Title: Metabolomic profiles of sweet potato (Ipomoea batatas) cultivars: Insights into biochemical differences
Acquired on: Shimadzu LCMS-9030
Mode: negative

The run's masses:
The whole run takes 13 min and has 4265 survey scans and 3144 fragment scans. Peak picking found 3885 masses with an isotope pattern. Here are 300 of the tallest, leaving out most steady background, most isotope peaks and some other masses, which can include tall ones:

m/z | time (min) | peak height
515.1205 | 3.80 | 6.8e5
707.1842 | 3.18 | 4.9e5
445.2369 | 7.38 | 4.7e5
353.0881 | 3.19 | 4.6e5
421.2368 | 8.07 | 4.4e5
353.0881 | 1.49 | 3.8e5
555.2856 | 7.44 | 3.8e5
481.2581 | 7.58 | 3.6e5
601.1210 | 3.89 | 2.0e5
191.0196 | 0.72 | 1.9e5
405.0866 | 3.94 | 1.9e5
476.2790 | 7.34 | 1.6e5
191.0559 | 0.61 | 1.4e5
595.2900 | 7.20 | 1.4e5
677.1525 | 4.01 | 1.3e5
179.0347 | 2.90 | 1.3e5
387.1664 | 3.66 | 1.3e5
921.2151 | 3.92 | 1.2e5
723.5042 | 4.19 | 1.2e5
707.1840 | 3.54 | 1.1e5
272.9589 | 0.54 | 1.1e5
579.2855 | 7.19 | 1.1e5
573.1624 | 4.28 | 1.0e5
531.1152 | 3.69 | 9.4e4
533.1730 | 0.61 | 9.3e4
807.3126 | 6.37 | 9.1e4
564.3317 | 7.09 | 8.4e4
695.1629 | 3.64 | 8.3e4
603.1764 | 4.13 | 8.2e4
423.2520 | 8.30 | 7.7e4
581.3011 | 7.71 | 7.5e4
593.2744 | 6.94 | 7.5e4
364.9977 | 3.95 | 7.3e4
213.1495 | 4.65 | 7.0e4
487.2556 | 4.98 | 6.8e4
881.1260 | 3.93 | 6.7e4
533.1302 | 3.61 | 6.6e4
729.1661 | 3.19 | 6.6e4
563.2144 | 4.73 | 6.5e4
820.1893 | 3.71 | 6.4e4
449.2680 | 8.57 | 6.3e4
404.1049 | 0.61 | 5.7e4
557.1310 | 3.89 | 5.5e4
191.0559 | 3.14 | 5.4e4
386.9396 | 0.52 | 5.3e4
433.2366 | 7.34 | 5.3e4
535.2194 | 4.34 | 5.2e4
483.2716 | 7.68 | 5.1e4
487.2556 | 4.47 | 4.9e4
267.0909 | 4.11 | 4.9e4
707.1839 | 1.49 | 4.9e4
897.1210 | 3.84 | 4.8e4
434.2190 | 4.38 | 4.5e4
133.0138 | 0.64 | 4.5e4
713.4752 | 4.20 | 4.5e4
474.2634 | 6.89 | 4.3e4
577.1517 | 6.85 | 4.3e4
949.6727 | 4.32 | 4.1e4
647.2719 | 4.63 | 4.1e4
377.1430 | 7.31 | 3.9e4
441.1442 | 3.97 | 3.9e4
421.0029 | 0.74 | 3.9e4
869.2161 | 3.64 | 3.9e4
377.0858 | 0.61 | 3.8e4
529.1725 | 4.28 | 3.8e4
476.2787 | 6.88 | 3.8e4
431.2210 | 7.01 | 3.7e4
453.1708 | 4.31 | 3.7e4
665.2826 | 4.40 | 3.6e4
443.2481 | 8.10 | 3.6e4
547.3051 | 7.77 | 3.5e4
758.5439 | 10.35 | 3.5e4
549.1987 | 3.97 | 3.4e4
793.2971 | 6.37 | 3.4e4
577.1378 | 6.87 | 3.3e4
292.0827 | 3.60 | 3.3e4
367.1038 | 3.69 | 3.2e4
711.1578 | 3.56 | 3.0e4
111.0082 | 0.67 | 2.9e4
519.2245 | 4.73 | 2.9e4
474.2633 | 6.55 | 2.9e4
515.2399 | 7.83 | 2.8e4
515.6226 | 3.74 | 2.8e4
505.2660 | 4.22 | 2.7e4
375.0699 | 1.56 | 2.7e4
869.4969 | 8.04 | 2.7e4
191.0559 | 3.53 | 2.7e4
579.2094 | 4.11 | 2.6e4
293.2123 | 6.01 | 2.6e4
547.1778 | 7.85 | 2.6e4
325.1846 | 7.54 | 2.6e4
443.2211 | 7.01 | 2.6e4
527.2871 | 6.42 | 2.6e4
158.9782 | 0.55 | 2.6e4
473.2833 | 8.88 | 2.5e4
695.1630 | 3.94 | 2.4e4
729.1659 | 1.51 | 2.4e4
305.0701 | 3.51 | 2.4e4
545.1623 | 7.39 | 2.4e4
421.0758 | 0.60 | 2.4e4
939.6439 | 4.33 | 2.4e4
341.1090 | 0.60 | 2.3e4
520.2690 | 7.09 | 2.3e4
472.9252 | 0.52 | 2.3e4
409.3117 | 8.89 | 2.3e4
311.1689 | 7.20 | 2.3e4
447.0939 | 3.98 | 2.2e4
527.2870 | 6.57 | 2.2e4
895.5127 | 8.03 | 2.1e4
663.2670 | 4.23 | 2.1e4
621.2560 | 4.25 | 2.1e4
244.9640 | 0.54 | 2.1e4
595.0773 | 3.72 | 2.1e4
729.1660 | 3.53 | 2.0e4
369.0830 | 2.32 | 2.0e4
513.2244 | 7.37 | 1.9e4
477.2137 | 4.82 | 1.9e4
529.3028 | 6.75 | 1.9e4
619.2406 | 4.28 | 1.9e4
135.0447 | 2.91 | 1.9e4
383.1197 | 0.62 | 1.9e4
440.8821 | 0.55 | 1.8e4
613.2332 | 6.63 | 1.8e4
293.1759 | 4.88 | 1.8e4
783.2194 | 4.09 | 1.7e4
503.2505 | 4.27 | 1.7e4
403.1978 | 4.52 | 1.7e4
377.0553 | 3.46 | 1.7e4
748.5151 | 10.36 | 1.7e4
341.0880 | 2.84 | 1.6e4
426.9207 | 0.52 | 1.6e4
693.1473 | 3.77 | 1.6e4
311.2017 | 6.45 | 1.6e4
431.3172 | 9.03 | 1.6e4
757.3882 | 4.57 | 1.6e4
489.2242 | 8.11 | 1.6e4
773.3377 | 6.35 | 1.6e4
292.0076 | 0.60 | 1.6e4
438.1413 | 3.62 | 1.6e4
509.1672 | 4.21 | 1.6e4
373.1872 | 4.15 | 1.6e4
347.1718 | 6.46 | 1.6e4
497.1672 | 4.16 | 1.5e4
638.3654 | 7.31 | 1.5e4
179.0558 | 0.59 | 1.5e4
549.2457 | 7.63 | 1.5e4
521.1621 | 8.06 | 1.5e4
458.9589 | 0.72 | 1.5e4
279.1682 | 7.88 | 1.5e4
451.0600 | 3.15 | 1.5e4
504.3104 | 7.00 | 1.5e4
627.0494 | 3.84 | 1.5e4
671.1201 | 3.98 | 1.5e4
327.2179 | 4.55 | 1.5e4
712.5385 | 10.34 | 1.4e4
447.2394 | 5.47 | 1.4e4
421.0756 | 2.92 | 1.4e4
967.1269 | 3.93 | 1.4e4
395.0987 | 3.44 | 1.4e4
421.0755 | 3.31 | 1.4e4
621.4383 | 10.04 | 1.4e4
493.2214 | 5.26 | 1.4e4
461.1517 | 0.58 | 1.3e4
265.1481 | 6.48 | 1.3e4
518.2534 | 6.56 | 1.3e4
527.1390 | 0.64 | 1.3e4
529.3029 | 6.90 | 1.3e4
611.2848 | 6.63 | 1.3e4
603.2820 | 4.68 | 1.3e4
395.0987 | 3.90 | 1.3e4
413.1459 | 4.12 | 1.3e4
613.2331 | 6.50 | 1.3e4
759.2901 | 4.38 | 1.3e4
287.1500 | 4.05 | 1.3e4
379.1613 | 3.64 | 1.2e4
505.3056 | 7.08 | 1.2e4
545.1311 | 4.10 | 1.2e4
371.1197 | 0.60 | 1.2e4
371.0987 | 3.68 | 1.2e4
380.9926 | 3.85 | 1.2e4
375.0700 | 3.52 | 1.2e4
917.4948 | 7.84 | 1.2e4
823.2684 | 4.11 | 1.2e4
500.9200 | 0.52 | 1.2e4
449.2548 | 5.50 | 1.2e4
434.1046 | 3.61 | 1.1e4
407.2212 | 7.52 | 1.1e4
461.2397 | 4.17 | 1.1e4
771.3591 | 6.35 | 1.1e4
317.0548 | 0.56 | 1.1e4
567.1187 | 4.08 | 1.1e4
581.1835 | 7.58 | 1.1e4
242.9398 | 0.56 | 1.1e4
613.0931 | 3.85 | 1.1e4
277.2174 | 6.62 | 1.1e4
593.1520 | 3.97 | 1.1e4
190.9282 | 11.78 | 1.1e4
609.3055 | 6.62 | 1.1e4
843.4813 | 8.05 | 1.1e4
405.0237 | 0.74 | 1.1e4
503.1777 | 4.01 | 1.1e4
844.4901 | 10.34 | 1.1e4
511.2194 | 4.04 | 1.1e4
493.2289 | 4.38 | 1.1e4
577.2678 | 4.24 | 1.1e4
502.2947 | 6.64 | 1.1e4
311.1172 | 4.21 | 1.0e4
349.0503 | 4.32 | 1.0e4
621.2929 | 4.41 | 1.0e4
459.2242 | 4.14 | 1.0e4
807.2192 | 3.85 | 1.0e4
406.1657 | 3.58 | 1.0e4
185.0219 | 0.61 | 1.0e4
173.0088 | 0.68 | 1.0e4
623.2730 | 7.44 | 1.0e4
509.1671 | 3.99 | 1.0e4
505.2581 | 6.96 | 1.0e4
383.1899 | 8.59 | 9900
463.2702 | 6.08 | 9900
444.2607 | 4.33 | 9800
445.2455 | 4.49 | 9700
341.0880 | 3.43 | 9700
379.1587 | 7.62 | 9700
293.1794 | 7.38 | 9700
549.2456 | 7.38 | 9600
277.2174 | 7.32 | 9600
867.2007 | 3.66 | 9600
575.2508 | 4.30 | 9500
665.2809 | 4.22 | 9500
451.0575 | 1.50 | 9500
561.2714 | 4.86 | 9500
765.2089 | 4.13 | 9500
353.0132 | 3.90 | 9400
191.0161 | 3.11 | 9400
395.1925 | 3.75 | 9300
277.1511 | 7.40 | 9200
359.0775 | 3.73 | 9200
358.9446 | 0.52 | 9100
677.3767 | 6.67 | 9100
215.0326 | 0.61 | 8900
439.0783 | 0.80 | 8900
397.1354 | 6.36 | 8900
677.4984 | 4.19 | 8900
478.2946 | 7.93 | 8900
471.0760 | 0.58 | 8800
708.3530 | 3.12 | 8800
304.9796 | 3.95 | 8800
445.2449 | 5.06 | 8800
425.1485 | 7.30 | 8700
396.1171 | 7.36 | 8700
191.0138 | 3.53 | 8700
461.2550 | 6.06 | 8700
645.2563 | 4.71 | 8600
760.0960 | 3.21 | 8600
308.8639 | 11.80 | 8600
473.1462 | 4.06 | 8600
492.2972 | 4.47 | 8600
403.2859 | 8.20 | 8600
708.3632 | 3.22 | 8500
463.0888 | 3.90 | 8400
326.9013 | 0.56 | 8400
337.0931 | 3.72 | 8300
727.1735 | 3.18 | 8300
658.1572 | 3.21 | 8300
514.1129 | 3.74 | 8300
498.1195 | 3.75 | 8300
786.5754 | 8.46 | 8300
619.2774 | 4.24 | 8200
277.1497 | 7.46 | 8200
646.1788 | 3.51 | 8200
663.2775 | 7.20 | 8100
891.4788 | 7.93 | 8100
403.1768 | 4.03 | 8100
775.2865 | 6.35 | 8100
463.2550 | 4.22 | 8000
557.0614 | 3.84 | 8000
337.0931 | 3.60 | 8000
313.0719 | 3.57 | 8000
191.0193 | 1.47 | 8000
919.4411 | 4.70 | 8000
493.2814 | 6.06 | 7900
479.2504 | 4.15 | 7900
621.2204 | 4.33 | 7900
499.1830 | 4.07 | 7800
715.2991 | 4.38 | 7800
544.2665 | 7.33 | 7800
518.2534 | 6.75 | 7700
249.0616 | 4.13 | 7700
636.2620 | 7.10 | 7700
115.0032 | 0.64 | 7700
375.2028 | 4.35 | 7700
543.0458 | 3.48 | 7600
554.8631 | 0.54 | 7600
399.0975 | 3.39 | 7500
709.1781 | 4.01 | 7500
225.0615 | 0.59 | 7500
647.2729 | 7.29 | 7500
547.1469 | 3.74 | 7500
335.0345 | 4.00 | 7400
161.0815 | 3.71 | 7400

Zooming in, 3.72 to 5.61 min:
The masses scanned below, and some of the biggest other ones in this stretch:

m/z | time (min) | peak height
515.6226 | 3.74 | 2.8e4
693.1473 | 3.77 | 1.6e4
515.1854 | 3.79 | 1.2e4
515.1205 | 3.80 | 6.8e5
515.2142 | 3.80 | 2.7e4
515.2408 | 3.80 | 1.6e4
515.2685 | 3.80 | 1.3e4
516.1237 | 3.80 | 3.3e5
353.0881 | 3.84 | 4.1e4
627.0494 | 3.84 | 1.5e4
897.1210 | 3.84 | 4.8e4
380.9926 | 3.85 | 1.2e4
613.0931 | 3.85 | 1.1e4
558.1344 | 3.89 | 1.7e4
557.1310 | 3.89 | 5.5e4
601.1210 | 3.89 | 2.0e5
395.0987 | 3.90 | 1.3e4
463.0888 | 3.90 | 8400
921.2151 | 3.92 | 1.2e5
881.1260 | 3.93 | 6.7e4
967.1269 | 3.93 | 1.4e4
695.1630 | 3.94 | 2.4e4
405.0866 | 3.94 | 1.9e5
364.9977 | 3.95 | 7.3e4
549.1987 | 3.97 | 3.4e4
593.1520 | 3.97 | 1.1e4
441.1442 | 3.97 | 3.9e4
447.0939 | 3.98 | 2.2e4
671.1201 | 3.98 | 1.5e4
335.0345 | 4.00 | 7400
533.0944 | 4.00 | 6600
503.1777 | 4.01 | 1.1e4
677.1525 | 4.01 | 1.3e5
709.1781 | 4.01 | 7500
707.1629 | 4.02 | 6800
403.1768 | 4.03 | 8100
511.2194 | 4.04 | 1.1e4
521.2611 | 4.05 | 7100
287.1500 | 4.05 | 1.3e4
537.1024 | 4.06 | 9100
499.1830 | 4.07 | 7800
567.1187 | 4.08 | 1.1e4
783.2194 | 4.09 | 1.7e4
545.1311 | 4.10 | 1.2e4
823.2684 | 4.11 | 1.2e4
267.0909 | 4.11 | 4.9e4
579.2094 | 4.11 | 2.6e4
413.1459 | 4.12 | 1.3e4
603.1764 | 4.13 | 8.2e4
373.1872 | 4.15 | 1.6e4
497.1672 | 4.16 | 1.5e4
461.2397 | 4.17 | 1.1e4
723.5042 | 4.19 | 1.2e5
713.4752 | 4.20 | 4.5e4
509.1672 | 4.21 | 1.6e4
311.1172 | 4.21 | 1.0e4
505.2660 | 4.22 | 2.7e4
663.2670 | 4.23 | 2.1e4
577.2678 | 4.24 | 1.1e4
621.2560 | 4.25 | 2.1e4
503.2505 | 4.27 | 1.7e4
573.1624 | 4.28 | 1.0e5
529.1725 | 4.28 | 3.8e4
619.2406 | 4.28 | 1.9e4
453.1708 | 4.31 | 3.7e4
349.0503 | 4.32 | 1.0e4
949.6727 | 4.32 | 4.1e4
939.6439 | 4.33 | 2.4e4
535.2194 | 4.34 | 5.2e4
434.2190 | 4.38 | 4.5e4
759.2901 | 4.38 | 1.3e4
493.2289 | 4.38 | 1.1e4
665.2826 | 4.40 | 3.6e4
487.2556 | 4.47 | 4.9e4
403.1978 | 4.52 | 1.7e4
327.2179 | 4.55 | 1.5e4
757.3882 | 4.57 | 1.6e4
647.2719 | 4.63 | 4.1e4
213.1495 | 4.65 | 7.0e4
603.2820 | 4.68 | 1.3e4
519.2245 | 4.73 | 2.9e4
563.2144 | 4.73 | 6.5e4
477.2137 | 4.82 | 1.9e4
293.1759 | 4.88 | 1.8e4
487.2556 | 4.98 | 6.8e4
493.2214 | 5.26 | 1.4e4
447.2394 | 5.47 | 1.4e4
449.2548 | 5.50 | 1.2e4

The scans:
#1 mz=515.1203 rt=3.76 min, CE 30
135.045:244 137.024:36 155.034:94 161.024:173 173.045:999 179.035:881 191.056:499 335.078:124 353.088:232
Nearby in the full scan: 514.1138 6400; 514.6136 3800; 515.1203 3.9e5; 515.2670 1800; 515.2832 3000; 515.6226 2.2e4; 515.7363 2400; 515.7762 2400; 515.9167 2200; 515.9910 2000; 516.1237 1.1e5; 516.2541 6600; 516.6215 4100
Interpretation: C25H24O12, seen as [M-H]-. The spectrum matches 3,4-di-O-caffeoylquinic acid, c1(C=CC(=O)OC2C(O)CC(O)(C(=O)O)CC2OC(=O)C=Cc2ccc(O)c(O)c2)ccc(O)c(O)c1 (MSI level 2). Class: Organic oxygen compounds / Organooxygen compounds.
Assigned peaks:
135.045 C8H7O2-
137.024 C7H5O3-
155.034 C7H7O4-
161.024 C9H5O3-
173.045 C7H9O5-
179.035 C9H7O4- caffeate
191.056 C7H11O6- quinate
335.078 C16H15O8-
353.088 C16H17O9-

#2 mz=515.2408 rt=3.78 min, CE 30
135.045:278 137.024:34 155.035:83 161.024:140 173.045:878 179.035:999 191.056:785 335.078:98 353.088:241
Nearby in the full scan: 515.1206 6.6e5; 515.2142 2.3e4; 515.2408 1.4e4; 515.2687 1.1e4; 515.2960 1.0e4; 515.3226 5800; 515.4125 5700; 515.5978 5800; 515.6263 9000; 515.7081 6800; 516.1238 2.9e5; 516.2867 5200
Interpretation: Ranked ion formulas (unconfirmed): C25H40O9P- 0.42. The spectrum may be mixed.

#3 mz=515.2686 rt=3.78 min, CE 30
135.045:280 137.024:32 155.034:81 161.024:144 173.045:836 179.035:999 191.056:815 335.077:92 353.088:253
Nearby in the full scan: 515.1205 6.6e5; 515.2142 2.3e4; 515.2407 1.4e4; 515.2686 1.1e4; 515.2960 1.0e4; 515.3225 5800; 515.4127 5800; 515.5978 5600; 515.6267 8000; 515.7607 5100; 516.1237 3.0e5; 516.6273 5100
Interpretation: Likely multiply charged ion. Another ion of the same compound would help confirm this. The spectrum may be mixed.

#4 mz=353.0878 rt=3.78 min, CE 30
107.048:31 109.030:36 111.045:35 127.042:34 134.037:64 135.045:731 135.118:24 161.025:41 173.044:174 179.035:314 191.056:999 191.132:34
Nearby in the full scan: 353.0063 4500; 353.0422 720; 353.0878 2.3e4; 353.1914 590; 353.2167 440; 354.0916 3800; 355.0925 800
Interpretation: [M-H]- of Chlorogenic Acid (C16H18O9); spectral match. O=C(C=Cc1ccc(O)c(O)c1)OC1CC(O)(C(=O)O)CC(O)C1O The isomer Cryptochlorogenic acid (O=C(C=Cc1ccc(O)c(O)c1)OC1C(O)CC(O)(C(=O)O)CC1O) fits about as well. Belongs to Organic oxygen compounds / Organooxygen compounds.
Assigned peaks:
109.030 C6H5O2-
111.045 C6H7O2-
135.045 C8H7O2-
173.044 C7H9O5-
179.035 C9H7O4-
191.056 C7H11O6-

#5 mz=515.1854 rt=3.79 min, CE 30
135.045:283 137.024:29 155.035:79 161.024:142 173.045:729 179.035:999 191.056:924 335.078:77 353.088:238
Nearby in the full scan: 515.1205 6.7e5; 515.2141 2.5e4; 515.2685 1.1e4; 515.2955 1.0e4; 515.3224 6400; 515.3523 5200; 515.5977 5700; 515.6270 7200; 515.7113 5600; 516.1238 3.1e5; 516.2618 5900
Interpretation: Ranked ion formulas (unconfirmed): C26H31N2O7S- 0.13. The spectrum may be mixed.

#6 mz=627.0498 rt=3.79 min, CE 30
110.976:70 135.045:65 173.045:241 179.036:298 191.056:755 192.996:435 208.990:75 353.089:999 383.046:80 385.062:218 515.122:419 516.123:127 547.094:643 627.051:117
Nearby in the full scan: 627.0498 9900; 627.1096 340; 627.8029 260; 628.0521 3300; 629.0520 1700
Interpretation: C25H23O15S2-; most likely C25H24O15S2 as [M-H]-. No structure assigned.

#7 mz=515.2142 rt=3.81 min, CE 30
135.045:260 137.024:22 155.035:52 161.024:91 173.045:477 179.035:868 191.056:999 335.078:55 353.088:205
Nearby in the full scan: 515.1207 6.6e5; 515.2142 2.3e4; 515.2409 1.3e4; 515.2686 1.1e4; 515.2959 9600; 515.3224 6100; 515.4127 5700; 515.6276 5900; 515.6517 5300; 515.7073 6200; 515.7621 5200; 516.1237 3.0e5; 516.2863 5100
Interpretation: Ranked ion formulas (unconfirmed): C24H35O12- 0.93. If right, neutral C24H36O12, [M-H]-. If C24H35O12-: fragment formulas: 353.088 C16H17O9-, 191.056 C7H11O6-, 179.035 C9H7O4-, 173.045 C7H9O5-, 161.024 C9H5O3-, 155.035 C7H7O4-, 135.045 C8H7O2-. The spectrum may be mixed.

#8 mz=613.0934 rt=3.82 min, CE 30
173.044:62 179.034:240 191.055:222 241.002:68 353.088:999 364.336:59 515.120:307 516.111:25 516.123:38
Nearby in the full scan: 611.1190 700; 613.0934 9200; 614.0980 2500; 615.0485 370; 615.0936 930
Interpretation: Ranked ion formulas (unconfirmed): C19H27N4O15P2- 0.18.

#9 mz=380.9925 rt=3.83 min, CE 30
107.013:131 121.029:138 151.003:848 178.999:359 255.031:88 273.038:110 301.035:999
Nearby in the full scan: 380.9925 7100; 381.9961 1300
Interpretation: [M-H]- of C15H10O10S; a weak lead is quercetin 3'-sulfate, O=c1c(O)c(-c2ccc(O)c(OS(=O)(=O)O)c2)oc2cc(O)cc(O)c12 or something close to it. Likely class: Flavonoids.
Assigned peaks:
121.029 C7H5O2-
301.035 C15H9O7-

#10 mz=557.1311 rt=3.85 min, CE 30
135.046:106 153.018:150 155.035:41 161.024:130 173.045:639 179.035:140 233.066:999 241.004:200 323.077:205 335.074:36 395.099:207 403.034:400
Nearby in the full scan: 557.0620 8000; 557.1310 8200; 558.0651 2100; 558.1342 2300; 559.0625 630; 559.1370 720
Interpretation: C27H25O13-; most likely C27H26O13 as [M-H]-. No structure assigned.
Assigned peaks:
135.046 C8H7O2-
153.018 C7H5O4-
155.035 C7H7O4-
161.024 C9H5O3-
173.045 C7H9O5-
179.035 C9H7O4-
233.066 C9H13O7-
323.077 C15H15O8-
395.099 C18H19O10-
Candidates for C27H26O13 [M-H]-, with the chance of each:
CC(=O)OC1CC(O)(C(=O)O)CC(OC(=O)C=Cc2ccc(O)c(O)c2)C1OC(=O)C=Cc1ccc(O)c(O)c1 (in silico) 0.06
CC(=O)OC1C(OC(=O)C=Cc2ccc(O)c(O)c2)CC(O)(C(=O)O)CC1OC(=O)C=Cc1ccc(O)c(O)c1 (in silico) 0.05
none of these 0.89

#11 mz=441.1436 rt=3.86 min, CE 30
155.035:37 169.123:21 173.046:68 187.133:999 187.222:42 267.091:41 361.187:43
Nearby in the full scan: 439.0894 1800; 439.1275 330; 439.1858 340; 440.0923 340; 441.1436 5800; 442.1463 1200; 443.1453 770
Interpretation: C17H29O11S-; most likely C17H30O11S as [M-H]-. No structure assigned. This scan alone may not settle the call.
Assigned peaks:
173.046 C7H9O5-
187.133 C10H19O3-
267.091 C10H19O6S-
361.187 C17H29O8-

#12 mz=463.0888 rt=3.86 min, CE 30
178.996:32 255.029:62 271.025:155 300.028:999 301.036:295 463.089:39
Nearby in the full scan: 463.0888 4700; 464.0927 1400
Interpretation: [M-H]-, C21H20O12, c1cc(O)c(O)cc1-c1oc2cc(O)cc(O)c2c(=O)c1OC1OC(CO)C(O)C(O)C1O, Hyperoside [level 2] Ambiguous: Isoquercitroside (O=c1c(OC2OC(C(O)CO)C(O)C2O)c(-c2ccc(O)c(O)c2)oc2cc(O)cc(O)c12) fits too.
Assigned peaks:
300.028 C15H8O7-•
301.036 C15H9O7-
463.089 C21H19O12- (precursor)

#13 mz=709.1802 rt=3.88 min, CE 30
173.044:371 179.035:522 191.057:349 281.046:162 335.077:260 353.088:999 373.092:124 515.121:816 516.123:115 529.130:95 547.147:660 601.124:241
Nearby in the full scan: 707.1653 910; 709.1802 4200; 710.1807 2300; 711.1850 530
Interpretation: C35H33O16-; most likely C35H34O16 as [M-H]-. No structure assigned.
Assigned peaks:
179.035 C9H7O4-
191.057 C7H11O6-
281.046 C16H9O5-
335.077 C16H15O8-
353.088 C16H17O9-
373.092 C19H17O8-
515.121 C25H23O12-
529.130 C33H21O7-

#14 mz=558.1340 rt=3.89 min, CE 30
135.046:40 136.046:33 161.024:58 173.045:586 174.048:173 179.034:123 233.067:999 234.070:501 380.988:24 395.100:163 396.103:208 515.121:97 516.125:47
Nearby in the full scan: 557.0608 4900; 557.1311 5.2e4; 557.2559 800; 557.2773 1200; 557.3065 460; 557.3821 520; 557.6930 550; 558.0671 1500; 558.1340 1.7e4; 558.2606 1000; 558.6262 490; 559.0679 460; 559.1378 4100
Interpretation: C27H25O13-; most likely C27H26O13 as [M-H]-. No structure assigned. The selected precursor is its M+1 isotope peak.

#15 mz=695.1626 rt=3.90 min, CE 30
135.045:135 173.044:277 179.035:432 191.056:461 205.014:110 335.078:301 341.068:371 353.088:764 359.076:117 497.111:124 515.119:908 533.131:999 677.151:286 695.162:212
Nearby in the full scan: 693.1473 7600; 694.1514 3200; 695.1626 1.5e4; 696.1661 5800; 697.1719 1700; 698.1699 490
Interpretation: C34H31O16-; most likely C34H32O16 as [M-H]-. No structure assigned. Likely class: Organooxygen compounds.
Assigned peaks:
135.045 C8H7O2-
179.035 C9H7O4-
191.056 C7H11O6-
335.078 C16H15O8-
353.088 C16H17O9-
359.076 C18H15O8-
515.119 C25H23O12-
533.131 C25H25O13-
677.151 C34H29O15-
695.162 C34H31O16- (precursor)
Candidates for C34H32O16 [M-H]-, with the chance of each:
O=C(C=Cc1ccc(O)c(O)c1)OC1C(O)CC(O)(C(=O)O)CC1OC(=O)C1C(c2ccc(O)c(O)c2)C(C(=O)O)C1c1ccc(O)c(O)c1 (in silico) 0.09
O=C(C=Cc1ccc(O)c(O)c1)OC1CC(O)(C(=O)O)CC(O)C1OC(=O)C1C(c2ccc(O)c(O)c2)C(C(=O)O)C1c1ccc(O)c(O)c1 (in silico) 0.06
none of these 0.85

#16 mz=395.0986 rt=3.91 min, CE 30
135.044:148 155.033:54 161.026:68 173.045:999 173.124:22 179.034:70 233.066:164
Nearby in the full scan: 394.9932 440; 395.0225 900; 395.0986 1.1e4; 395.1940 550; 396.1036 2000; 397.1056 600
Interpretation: [M-H]- of C18H20O10; a weak lead is CC(=O)OC1C(O)CC(O)(C(=O)O)CC1OC(=O)C=Cc1ccc(O)c(O)c1 or something close to it. Likely class: Organooxygen compounds.
Assigned peaks:
135.044 C8H7O2-
173.045 C7H9O5-
179.034 C9H7O4-
233.066 C9H13O7-
Candidates for C18H20O10 [M-H]-, with the chance of each:
CC(=O)OC1C(O)CC(O)(C(=O)O)CC1OC(=O)C=Cc1ccc(O)c(O)c1 0.35
CC(=O)OC1(C(=O)O)CC(O)C(OC(=O)C=Cc2ccc(O)c(O)c2)C(O)C1 0.06
CC(=O)OC1CC(O)(C(=O)O)CC(O)C1OC(=O)C=Cc1ccc(O)c(O)c1 (in silico) 0.05
none of these 0.54

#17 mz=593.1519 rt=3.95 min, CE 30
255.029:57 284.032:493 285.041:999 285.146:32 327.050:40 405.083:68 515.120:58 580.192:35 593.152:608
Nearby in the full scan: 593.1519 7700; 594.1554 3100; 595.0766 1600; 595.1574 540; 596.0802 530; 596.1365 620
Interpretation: Ion formula C27H29O15-; adduct and structure open. Likely class: Flavonoids.
Assigned peaks:
284.032 C15H8O6-•
285.041 C15H9O6-
405.083 C19H17O10-
515.120 C25H23O12-
593.152 C27H29O15- (precursor)

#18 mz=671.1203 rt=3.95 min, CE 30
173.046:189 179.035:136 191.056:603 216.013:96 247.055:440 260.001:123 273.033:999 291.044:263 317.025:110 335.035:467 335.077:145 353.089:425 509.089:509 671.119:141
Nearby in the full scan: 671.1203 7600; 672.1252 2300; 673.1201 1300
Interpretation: Best ion formula, uncertain: C29H26F3O15-. Another ion of the same compound would help confirm this.
Assigned peaks:
179.035 C9H7O4-
191.056 C7H11O6-
671.119 C29H26F3O15- (precursor)

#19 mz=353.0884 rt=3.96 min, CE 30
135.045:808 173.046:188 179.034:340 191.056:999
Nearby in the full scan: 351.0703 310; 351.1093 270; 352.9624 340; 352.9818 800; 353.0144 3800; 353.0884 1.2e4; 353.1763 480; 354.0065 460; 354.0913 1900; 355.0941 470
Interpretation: Ion formula C16H17O9-; adduct and structure open. Likely class: Cinnamic acids and derivatives. Possibly formed in the source.
Assigned peaks:
135.045 C8H7O2-
173.046 C7H9O5-
179.034 C9H7O4-
191.056 C7H11O6-

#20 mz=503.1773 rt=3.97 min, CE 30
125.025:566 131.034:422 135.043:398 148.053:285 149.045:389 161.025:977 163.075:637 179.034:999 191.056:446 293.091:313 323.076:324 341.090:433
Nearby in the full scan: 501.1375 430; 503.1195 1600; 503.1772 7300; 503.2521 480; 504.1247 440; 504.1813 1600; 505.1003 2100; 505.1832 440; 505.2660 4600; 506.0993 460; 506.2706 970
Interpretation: C22H31O13-; most likely C21H30O11 as [M+HCOO]-. No structure assigned.
Assigned peaks:
125.025 C6H5O3-
131.034 C5H7O4-
148.053 C9H8O2-•
149.045 C5H9O5-
161.025 C9H5O3-
163.075 C10H11O2-
179.034 C9H7O4-
191.056 C7H11O6-
323.076 C15H15O8-

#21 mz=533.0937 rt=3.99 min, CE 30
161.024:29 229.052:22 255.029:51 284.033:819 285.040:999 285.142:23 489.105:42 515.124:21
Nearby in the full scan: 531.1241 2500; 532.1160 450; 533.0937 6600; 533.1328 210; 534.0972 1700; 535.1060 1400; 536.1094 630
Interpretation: [M-H]- of C24H22O14; a weak lead is UNII-Y21Y84KXUM, O=C(O)CC(=O)OCC1OC(Oc2c(-c3ccc(O)cc3)oc3cc(O)cc(O)c3c2=O)C(O)C(O)C1O or something close to it. Likely class: Flavonoids.
Assigned peaks:
284.033 C15H8O6-•
285.040 C15H9O6-
489.105 C23H21O12-
Candidates for C24H22O14 [M-H]-, with the chance of each:
UNII-Y21Y84KXUM, O=C(O)CC(=O)OCC1OC(Oc2c(-c3ccc(O)cc3)oc3cc(O)cc(O)c3c2=O)C(O)C(O)C1O 0.12
none of these 0.88

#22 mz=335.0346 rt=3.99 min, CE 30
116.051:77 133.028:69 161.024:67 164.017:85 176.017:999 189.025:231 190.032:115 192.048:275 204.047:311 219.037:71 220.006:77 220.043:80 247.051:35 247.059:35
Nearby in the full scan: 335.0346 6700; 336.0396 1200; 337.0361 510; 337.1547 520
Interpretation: Appears at about the same time as scan 18, which has this ion among its fragments, so it may be a piece formed before the scan. Without that clue: C14H11N2O6S-; most likely C14H12N2O6S as [M-H]-. No structure assigned.
Assigned peaks:
116.051 C8H6N-
133.028 C8H5O2-
161.024 C9H5O3-
164.017 C8H6NOS-
176.017 C9H6NOS-
189.025 C10H7NOS-•
220.006 C10H6NO3S-
220.043 C11H10NO2S-

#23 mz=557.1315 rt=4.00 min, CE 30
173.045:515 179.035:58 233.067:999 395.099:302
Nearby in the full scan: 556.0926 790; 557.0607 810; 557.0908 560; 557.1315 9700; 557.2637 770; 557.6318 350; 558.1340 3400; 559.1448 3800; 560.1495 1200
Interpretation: C27H25O13-; most likely C27H26O13 as [M-H]-. No structure assigned.
Assigned peaks:
173.045 C7H9O5-
179.035 C9H7O4-
233.067 C9H13O7-
395.099 C18H19O10-
Candidates for C27H26O13 [M-H]-, with the chance of each:
CC(=O)OC1CC(O)(C(=O)O)CC(OC(=O)C=Cc2ccc(O)c(O)c2)C1OC(=O)C=Cc1ccc(O)c(O)c1 (in silico) 0.06
CC(=O)OC1C(OC(=O)C=Cc2ccc(O)c(O)c2)CC(O)(C(=O)O)CC1OC(=O)C=Cc1ccc(O)c(O)c1 (in silico) 0.05
none of these 0.89

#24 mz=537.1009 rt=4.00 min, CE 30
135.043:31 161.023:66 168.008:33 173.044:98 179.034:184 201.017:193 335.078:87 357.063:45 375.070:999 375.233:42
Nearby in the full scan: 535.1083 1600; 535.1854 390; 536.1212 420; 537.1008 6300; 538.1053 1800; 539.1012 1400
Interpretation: Likely 3,4-di-O-caffeoylquinic acid, O=C(C=Cc1ccc(O)c(O)c1)OC1CC(O)(C(=O)O)CC(O)C1OC(=O)C=Cc1ccc(O)c(O)c1 (C25H24O12, [M+Na-2H]-). Likely class: Organooxygen compounds. Another ion of the same compound would help confirm this.
Assigned peaks:
161.023 C9H5O3-
179.034 C9H7O4- caffeate
201.017 C9H6NaO4-

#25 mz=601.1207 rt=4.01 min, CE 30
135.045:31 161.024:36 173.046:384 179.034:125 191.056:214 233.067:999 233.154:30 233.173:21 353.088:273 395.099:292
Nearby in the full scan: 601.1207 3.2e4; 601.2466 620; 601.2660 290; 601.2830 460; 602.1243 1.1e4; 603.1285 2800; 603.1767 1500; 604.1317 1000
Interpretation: C28H25O15-; most likely C28H26O15 as [M-H]-. No structure assigned. Likely class: Carboxylic acids and derivatives.
Assigned peaks:
173.046 C7H9O5-
179.034 C9H7O4-
191.056 C7H11O6-
233.067 C9H13O7-
353.088 C16H17O9-
395.099 C18H19O10-
Candidates for C28H26O15 [M-H]-, with the chance of each:
O=C(O)CC(=O)OC1C(OC(=O)C=Cc2ccc(O)c(O)c2)CC(O)(C(=O)O)CC1OC(=O)C=Cc1ccc(O)c(O)c1 0.19
O=C(O)CC(=O)OC1CC(O)(C(=O)O)CC(OC(=O)C=Cc2ccc(O)c(O)c2)C1OC(=O)C=Cc1ccc(O)c(O)c1 0.10
O=C(O)CC(=O)OC1CC(OC(=O)C=Cc2ccc(O)c(O)c2)(C(=O)O)CC(OC(=O)C=Cc2ccc(O)c(O)c2)C1O 0.10
O=C(O)CC(=O)OC1C(O)CC(OC(=O)C=Cc2ccc(O)c(O)c2)(C(=O)O)CC1OC(=O)C=Cc1ccc(O)c(O)c1 0.07
COC(=O)C(=O)OC1(C(=O)O)CC(OC(=O)C=Cc2ccc(O)c(O)c2)C(O)C(OC(=O)C=Cc2ccc(O)c(O)c2)C1 0.06
none of these 0.48

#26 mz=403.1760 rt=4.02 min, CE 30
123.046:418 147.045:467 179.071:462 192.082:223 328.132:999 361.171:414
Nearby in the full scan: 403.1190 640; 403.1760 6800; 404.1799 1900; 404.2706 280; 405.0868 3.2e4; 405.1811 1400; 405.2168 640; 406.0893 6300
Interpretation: Best ion formula, uncertain: C22H27O7-.
Assigned peaks:
123.046 C7H7O2-
147.045 C9H7O2-
179.071 C10H11O3-
328.132 C19H20O5-•

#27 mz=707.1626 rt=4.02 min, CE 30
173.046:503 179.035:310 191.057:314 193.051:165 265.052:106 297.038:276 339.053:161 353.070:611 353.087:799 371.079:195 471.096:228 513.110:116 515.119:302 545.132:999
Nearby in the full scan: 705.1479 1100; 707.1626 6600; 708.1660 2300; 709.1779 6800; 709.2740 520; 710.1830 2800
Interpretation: Ion formula C35H31O16-; adduct and structure open. This scan alone may not settle the call.

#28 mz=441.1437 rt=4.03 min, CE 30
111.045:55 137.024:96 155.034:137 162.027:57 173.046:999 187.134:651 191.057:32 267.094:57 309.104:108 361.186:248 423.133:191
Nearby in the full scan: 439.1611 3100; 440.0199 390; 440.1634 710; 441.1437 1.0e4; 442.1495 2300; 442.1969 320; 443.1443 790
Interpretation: C17H29O11S-; most likely C17H30O11S as [M-H]-. No structure assigned. Likely class: Organooxygen compounds.
Assigned peaks:
111.045 C6H7O2-
137.024 C7H5O3-
155.034 C7H7O4-
173.046 C7H9O5-
187.134 C10H19O3-
361.186 C17H29O8-
423.133 C17H27O10S-

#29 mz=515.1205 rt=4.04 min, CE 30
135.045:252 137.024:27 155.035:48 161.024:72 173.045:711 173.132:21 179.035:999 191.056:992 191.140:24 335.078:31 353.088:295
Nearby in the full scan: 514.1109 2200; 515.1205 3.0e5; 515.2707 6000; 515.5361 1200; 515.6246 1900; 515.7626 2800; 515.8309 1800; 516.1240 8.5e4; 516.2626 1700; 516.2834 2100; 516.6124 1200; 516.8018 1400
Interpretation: Neutral formula C25H24O12 ([M-H]-); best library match 3,4-di-O-caffeoylquinic acid, SMILES O=C(C=Cc1ccc(O)c(O)c1)OC1CC(O)(C(=O)O)CC(O)C1OC(=O)C=Cc1ccc(O)c(O)c1. Alternative with the same formula: Isochlorogenic acid A (O=C(C=Cc1ccc(O)c(O)c1)OC1CC(O)(C(=O)O)CC(OC(=O)C=Cc2ccc(O)c(O)c2)C1O).
Assigned peaks:
135.045 C8H7O2-
137.024 C7H5O3-
155.035 C7H7O4-
161.024 C9H5O3-
173.045 C7H9O5-
179.035 C9H7O4-
191.056 C7H11O6-
335.078 C16H15O8-
353.088 C16H17O9-

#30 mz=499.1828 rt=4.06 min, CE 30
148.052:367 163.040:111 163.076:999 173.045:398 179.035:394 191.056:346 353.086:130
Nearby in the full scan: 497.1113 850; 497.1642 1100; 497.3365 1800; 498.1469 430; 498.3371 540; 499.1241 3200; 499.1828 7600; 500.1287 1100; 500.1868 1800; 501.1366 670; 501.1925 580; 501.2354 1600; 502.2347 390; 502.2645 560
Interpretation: Best ion formula, uncertain: C23H31O12-.
Assigned peaks:
148.052 C9H8O2-•
163.040 C9H7O3-
163.076 C10H11O2-
173.045 C7H9O5-
179.035 C9H7O4-
191.056 C7H11O6-

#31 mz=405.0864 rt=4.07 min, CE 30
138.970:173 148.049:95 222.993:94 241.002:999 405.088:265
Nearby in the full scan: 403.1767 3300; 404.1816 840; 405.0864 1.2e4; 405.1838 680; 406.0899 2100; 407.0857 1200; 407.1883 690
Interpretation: C16H21O10S-; most likely C16H22O10S as [M-H]-. No structure assigned.
Assigned peaks:
138.970 C2H3O5S-
241.002 C6H9O8S-
405.088 C16H21O10S- (precursor)
Candidates for C16H22O10S [M-H]-, with the chance of each:
C=CCc1ccc(OC2OC(COS(=O)(=O)O)C(O)C(O)C2O)c(OC)c1 (in silico) 0.06
CC(=O)CCc1ccc(OC2OC(COS(=O)(=O)O)C(O)C(O)C2O)cc1 (in silico) 0.04
none of these 0.90

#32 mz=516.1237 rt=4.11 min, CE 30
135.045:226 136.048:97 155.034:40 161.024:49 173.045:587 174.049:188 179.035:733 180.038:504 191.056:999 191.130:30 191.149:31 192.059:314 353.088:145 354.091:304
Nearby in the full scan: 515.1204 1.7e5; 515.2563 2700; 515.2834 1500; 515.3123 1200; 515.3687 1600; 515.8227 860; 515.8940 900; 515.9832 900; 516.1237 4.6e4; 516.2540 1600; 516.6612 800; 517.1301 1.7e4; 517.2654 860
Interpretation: Likely 3,4-di-O-caffeoylquinic acid, O=C(C=Cc1ccc(O)c(O)c1)OC1CC(O)(C(=O)O)CC(O)C1OC(=O)C=Cc1ccc(O)c(O)c1 (C25H24O12, [M-H]-). Likely class: Organooxygen compounds. The selected precursor is its M+1 isotope peak.

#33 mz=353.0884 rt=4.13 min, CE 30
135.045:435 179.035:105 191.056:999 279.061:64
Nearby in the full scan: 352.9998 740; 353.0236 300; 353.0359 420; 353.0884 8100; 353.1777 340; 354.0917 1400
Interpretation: Ion formula C16H17O9-; adduct and structure open. Likely class: Cinnamic acids and derivatives. Possibly formed in the source.
Assigned peaks:
135.045 C8H7O2-
179.035 C9H7O4-
191.056 C7H11O6-

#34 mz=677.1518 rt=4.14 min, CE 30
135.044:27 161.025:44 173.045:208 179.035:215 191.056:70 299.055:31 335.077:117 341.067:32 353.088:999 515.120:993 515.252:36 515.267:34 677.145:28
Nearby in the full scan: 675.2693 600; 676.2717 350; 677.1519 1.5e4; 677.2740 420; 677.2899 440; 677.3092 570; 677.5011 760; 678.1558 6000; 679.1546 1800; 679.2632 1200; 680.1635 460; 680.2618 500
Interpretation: [M-H]-, C34H30O15, O=C(C=Cc1ccc(O)c(O)c1)OC1CC(O)(C(=O)O)CC(OC(=O)C=Cc2ccc(O)c(O)c2)C1OC(=O)C=Cc1ccc(O)c(O)c1, 3,4,5-tricaffeoylquinic acid [level 2] A positional isomer or stereoisomer could give the same spectrum. Compound class: Organic oxygen compounds > Organooxygen compounds.
Assigned peaks:
135.044 C8H7O2-
161.025 C9H5O3-
173.045 C7H9O5-
179.035 C9H7O4- caffeate
191.056 C7H11O6- quinate
335.077 C16H15O8-
353.088 C16H17O9-
515.120 C25H23O12-
677.145 C34H29O15- (precursor)

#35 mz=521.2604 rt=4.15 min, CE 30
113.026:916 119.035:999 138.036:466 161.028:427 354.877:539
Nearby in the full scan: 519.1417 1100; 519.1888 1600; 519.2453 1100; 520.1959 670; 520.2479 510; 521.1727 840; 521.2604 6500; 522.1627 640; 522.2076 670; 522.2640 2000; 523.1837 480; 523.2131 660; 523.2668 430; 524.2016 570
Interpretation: Best ion formula, uncertain: C24H41O12-.

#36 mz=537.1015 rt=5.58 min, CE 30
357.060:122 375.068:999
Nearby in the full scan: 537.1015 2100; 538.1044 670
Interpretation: Likely 3,4-di-O-caffeoylquinic acid, O=C(C=Cc1ccc(O)c(O)c1)OC1CC(O)(C(=O)O)CC(O)C1OC(=O)C=Cc1ccc(O)c(O)c1 (C25H24O12, [M+Na-2H]-). Likely class: Organooxygen compounds. Another ion of the same compound would help confirm this.
Assigned peaks:
375.068 C16H16NaO9-

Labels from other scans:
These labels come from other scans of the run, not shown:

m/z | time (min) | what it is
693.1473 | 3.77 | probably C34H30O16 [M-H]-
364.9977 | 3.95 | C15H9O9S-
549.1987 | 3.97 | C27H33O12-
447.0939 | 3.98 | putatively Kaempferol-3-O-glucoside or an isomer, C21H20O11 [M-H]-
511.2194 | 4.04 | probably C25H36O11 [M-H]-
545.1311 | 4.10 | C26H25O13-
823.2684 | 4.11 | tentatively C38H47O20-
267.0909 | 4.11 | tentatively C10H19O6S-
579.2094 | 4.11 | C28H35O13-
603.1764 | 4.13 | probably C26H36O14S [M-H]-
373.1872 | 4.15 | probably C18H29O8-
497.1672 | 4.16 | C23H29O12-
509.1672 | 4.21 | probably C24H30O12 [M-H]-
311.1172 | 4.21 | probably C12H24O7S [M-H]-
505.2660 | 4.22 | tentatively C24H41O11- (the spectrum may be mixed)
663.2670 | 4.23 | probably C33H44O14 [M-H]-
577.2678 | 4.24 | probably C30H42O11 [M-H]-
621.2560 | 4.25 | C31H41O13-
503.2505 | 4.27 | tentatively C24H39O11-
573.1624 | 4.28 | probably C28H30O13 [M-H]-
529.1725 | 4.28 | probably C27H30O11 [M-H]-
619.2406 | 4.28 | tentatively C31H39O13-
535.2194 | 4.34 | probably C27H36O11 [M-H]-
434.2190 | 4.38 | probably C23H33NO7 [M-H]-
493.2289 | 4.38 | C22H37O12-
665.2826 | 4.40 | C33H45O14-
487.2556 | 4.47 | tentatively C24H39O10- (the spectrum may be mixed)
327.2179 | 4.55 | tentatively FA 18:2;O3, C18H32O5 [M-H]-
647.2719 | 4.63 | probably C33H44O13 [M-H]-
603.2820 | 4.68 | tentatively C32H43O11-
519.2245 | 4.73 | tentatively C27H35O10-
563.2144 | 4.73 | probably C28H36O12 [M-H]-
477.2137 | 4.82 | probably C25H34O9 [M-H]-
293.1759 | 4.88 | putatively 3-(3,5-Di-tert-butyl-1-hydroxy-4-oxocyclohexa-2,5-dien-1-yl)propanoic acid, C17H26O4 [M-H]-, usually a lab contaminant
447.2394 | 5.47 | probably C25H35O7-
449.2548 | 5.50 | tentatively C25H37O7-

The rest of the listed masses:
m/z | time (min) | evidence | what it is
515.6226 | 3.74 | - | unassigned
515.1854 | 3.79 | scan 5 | unassigned
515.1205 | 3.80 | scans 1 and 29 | putatively 3,4-di-O-caffeoylquinic acid, C25H24O12 [M-H]-
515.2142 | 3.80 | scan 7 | unassigned
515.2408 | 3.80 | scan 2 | unassigned
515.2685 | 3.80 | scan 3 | probably a multiply charged ion
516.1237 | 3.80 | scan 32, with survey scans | probably an isotope peak of 515.1205
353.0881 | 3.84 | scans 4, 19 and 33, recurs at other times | putatively Chlorogenic Acid or an isomer, C16H18O9 [M-H]- (perhaps background, or a peak's tail)
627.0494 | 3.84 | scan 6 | probably C25H24O15S2 [M-H]-
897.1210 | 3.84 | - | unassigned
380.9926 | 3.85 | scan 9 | tentatively quercetin 3'-sulfate or an isomer, C15H10O10S [M-H]-
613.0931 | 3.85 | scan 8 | unassigned
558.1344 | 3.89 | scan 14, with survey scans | probably an isotope peak of 557.1310
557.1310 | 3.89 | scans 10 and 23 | probably C27H26O13 [M-H]-
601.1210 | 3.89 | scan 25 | probably C28H26O15 [M-H]-
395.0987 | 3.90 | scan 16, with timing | tentatively CC(=O)OC1C(O)CC(O)(C(=O)O)CC1OC(=O)C=Cc1ccc(O)c(O)c1 or an isomer, C18H20O10 [M-H]-, though it may just be an in-source fragment of the molecule that gives 601.1210 (C28H26O15)
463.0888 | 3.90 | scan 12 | putatively Hyperoside or an isomer, C21H20O12 [M-H]-
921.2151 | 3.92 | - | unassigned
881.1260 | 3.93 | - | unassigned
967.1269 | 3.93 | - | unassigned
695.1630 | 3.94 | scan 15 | probably C34H32O16 [M-H]-
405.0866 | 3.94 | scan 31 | probably C16H22O10S [M-H]-
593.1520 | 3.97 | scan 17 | C27H29O15-
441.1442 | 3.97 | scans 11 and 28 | probably C17H30O11S [M-H]-
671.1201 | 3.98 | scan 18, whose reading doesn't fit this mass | unassigned
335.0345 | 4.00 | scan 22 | probably C14H12N2O6S [M-H]-
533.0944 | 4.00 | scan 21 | tentatively UNII-Y21Y84KXUM or an isomer, C24H22O14 [M-H]-
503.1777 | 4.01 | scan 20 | probably C21H30O11 [M+HCOO]-
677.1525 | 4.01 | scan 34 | putatively 3,4,5-tricaffeoylquinic acid, C34H30O15 [M-H]-
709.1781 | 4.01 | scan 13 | probably C35H34O16 [M-H]-
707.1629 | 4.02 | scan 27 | probably C35H31O16-
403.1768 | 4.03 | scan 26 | tentatively C22H27O7-
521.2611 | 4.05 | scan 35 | tentatively C24H41O12-
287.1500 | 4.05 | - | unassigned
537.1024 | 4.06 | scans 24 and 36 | likely 3,4-di-O-caffeoylquinic acid, C25H24O12 [M+Na-2H]-
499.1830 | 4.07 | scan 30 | tentatively C23H31O12-
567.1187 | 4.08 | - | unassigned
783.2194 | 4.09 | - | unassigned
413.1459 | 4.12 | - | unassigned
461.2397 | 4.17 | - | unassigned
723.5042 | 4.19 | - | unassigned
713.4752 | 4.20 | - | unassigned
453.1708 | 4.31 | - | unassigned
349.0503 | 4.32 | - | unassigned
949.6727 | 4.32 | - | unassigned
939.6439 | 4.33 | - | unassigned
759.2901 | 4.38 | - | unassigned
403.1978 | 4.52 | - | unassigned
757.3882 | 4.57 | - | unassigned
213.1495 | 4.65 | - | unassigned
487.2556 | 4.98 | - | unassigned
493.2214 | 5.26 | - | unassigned